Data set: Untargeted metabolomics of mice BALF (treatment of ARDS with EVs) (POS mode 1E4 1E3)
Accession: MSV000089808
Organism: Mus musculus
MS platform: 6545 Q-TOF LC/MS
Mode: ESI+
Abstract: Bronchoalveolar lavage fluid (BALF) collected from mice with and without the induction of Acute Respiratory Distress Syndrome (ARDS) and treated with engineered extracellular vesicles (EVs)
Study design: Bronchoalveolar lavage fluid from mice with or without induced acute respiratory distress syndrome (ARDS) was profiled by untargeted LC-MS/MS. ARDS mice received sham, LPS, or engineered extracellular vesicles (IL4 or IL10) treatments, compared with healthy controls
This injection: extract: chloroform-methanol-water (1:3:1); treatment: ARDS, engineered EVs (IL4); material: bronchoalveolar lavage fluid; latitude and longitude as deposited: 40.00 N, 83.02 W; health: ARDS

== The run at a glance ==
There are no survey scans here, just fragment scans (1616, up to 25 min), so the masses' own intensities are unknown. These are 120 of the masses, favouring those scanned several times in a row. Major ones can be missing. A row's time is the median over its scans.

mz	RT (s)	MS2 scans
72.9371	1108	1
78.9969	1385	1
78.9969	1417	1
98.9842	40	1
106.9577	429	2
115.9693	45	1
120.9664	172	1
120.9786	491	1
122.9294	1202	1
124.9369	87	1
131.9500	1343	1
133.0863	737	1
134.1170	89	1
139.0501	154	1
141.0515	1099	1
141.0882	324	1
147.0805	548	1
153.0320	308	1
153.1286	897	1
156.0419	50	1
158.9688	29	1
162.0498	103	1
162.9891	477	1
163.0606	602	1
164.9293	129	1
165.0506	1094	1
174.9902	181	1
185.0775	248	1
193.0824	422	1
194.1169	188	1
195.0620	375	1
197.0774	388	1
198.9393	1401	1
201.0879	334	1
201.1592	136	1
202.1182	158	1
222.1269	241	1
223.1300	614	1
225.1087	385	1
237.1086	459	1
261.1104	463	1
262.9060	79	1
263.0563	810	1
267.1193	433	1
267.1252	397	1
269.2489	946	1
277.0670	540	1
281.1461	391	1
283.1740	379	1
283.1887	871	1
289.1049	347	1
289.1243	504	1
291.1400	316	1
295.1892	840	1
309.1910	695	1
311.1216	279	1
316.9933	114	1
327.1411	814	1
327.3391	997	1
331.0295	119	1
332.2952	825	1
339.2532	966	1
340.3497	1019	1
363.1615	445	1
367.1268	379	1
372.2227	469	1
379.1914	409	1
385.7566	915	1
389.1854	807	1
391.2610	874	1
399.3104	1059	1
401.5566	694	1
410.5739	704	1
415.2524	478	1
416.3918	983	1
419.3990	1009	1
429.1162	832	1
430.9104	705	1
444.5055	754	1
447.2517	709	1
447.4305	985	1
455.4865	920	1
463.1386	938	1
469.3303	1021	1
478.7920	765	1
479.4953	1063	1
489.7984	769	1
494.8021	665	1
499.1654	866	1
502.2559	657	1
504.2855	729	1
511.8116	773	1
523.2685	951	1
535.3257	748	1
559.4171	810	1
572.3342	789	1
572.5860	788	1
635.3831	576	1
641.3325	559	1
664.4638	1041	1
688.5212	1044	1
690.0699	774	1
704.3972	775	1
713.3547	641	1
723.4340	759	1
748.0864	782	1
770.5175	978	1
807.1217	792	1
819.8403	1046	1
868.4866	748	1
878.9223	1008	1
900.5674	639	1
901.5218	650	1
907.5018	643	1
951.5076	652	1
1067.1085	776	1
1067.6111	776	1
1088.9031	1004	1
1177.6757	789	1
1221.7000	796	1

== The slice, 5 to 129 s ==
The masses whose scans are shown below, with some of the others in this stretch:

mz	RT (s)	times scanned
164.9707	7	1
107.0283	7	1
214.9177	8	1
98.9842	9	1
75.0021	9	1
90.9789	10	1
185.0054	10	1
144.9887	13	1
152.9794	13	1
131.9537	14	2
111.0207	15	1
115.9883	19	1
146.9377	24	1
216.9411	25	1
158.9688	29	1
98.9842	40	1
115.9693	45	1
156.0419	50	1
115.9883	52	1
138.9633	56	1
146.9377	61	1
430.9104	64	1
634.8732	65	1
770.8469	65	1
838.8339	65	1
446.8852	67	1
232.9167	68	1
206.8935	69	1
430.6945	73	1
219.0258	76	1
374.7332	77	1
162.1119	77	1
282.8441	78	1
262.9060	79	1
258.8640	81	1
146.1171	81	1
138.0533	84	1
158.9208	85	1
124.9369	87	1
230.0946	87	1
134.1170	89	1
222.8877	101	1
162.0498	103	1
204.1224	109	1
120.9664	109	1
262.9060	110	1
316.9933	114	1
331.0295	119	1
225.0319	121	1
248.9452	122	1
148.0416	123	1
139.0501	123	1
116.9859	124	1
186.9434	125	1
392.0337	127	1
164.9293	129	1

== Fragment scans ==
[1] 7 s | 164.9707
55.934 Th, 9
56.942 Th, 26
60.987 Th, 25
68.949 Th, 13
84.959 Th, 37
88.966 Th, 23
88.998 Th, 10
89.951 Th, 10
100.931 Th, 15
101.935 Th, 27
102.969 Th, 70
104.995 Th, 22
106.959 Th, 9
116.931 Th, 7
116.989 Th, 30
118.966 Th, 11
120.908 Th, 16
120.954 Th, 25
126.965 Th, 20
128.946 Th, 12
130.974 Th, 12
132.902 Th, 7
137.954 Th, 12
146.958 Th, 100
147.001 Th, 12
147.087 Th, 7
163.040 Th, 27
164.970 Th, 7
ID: Likely inorganic or metal-containing ion. This scan alone may not settle the call.

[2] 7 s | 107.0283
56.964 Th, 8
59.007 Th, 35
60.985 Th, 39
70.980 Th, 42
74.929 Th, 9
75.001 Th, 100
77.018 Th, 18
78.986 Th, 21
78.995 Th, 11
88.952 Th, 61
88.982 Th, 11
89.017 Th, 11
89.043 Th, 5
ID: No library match. Formula: undetermined. Neutral losses: H2O to 89.017, CH2O to 77.018, CH4O to 75.001.

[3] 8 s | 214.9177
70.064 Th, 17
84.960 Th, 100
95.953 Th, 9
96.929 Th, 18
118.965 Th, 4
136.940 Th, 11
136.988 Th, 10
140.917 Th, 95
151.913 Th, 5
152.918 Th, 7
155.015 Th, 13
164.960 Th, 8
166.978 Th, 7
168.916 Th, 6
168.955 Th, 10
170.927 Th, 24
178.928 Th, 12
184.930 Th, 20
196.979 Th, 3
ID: Likely inorganic or metal-containing ion.

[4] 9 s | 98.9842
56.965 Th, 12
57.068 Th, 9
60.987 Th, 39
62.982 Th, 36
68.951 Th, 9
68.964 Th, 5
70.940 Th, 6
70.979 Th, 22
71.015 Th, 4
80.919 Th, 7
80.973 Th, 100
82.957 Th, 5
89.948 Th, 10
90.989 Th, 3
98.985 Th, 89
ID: Likely inorganic or metal-containing ion.

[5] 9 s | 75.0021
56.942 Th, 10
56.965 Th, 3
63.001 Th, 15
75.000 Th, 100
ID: Likely inorganic or metal-containing ion.

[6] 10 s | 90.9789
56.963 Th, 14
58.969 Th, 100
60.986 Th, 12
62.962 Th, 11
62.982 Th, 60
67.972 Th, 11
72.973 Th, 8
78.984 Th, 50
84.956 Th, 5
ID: Likely salt cluster ion.

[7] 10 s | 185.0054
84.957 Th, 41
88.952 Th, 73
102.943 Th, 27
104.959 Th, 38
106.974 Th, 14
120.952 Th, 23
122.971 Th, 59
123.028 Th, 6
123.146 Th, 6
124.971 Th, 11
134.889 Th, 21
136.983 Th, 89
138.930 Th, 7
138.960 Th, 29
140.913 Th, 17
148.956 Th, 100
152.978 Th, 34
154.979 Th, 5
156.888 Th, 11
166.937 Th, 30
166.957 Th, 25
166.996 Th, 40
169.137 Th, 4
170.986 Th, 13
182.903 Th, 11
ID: Likely inorganic or metal-containing ion.

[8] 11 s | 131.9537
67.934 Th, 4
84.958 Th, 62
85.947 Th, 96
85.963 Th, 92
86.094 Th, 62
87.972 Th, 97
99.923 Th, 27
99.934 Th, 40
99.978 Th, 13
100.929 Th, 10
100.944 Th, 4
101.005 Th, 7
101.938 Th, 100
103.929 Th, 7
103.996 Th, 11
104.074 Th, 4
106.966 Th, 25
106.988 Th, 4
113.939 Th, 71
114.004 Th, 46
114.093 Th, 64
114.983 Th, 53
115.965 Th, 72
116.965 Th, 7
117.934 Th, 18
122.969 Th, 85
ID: Likely inorganic or metal-containing ion. This scan alone may not settle the call.

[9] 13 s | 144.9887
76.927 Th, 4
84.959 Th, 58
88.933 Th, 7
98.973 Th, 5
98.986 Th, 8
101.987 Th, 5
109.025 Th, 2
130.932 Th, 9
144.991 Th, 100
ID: Likely inorganic or metal-containing ion.

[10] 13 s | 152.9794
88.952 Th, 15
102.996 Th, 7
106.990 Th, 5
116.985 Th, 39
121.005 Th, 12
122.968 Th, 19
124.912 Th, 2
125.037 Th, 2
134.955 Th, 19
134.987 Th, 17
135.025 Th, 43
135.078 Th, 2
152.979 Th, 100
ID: Likely inorganic or metal-containing ion.

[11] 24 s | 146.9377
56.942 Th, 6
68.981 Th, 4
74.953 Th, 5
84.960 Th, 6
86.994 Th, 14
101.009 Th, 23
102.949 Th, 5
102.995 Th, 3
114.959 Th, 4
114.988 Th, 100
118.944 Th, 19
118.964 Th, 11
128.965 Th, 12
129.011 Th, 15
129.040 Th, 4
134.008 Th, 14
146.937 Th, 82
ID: Likely inorganic or metal-containing ion.

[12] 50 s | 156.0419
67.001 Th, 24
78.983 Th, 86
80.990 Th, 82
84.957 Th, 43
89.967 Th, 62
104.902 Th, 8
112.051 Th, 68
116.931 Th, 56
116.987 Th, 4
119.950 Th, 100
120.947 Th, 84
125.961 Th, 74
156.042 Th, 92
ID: Tentative composition C5H11KNO2+. Another ion of the same compound would help confirm this. Some main peaks are unassigned, so the spectrum may be mixed.

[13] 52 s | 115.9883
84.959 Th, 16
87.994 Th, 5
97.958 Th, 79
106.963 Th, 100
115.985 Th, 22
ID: Likely inorganic or metal-containing ion.

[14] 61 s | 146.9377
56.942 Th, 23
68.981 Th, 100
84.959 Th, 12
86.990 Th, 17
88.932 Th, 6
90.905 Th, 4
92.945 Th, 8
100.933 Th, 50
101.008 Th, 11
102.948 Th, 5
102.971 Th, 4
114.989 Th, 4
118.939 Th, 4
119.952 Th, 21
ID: Likely inorganic or metal-containing ion.

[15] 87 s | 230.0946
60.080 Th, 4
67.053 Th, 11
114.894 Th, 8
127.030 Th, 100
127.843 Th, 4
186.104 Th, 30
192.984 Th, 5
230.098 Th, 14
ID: Tentative composition C9H16N3O2S+. The call may need more than this one scan. Some main peaks are unassigned, so the spectrum may be mixed.

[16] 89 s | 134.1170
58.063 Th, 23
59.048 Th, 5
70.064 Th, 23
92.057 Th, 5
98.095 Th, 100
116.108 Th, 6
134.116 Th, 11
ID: Formula C6H15NO2, ion [M+H]+. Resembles Diisopropanolamine (CC(O)CNCC(C)O) but not peak for peak; possibly an isomer.
Peak assignments: 59.048: C3H7O+ (C3H9NO lost); 70.064: C4H8N+; 98.095: C6H12N+ (2 H2O lost); 116.108: C6H14NO+ (H2O lost); 134.116: C6H16NO2+ (precursor)

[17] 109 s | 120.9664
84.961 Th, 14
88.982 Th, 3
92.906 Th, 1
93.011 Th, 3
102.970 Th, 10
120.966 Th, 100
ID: Likely inorganic or metal-containing ion.

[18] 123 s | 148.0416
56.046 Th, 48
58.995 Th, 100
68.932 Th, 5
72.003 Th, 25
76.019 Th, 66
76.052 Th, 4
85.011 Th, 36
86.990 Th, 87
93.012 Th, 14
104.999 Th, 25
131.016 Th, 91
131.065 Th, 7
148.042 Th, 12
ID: Ion formula C5H10NO2S+; adduct and structure open. Class: Carboxylic acids and derivatives.
Peak assignments: 58.995: C2H3S+ (C3H7NO2 lost); 85.011: C4H5S+ (CH5NO2 lost); 86.990: C3H3OS+ (C2H7NO lost); 104.999: C3H5O2S+ (C2H5N lost); 131.016: C5H7O2S+ (NH3 lost); 148.042: C5H10NO2S+ (precursor)

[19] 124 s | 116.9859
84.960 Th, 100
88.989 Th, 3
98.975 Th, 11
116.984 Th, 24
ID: Likely inorganic or metal-containing ion.

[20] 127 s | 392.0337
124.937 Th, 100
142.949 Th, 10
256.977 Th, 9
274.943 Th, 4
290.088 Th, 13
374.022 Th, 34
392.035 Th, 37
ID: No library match. Ranked ion formulas (unconfirmed): C14H15N3NaO5S2+ 0.10. Neutral losses: H2O to 374.022.

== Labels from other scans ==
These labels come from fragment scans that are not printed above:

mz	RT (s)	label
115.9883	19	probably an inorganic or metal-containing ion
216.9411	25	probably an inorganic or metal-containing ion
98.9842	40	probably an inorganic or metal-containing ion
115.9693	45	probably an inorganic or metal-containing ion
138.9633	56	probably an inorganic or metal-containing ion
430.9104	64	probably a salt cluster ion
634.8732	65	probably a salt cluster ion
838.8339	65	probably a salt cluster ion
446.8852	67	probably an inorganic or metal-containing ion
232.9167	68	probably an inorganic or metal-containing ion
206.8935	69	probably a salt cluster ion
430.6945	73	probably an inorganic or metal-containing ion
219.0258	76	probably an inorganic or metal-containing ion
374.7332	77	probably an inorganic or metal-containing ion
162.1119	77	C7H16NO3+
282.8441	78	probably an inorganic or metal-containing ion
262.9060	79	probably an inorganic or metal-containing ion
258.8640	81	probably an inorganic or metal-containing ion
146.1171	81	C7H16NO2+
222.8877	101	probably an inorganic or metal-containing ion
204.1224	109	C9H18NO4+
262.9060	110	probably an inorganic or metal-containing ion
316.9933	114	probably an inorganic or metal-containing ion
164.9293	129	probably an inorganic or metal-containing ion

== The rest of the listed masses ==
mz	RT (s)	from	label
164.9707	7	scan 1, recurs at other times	probably an inorganic or metal-containing ion (perhaps background, or a peak's tail)
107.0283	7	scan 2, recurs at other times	no label (perhaps background, or a peak's tail)
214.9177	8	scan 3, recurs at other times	probably an inorganic or metal-containing ion (perhaps background, or a peak's tail)
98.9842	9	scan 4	probably an inorganic or metal-containing ion
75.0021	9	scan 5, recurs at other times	probably an inorganic or metal-containing ion (perhaps background, or a peak's tail)
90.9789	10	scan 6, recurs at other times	probably a salt cluster ion (perhaps background, or a peak's tail)
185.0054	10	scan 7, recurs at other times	probably an inorganic or metal-containing ion (perhaps background, or a peak's tail)
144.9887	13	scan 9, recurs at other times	probably an inorganic or metal-containing ion (perhaps background, or a peak's tail)
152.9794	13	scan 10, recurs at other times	probably an inorganic or metal-containing ion (perhaps background, or a peak's tail)
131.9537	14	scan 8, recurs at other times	probably an inorganic or metal-containing ion (perhaps background, or a peak's tail)
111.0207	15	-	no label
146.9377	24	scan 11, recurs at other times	probably an inorganic or metal-containing ion (perhaps background, or a peak's tail)
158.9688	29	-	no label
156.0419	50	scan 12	tentatively C5H11KNO2+ (the spectrum may be mixed)
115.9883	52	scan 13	probably an inorganic or metal-containing ion
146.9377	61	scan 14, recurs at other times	probably an inorganic or metal-containing ion (perhaps background, or a peak's tail)
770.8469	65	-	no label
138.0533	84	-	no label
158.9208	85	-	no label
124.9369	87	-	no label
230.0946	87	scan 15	tentatively C9H16N3O2S+ (the spectrum may be mixed)
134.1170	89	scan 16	tentatively Diisopropanolamine or an isomer, C6H15NO2 [M+H]+, usually a lab contaminant
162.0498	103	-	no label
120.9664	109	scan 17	probably an inorganic or metal-containing ion
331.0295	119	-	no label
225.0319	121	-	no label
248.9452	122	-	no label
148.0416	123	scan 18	C5H10NO2S+
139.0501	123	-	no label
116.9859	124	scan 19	probably an inorganic or metal-containing ion
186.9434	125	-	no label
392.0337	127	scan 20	no label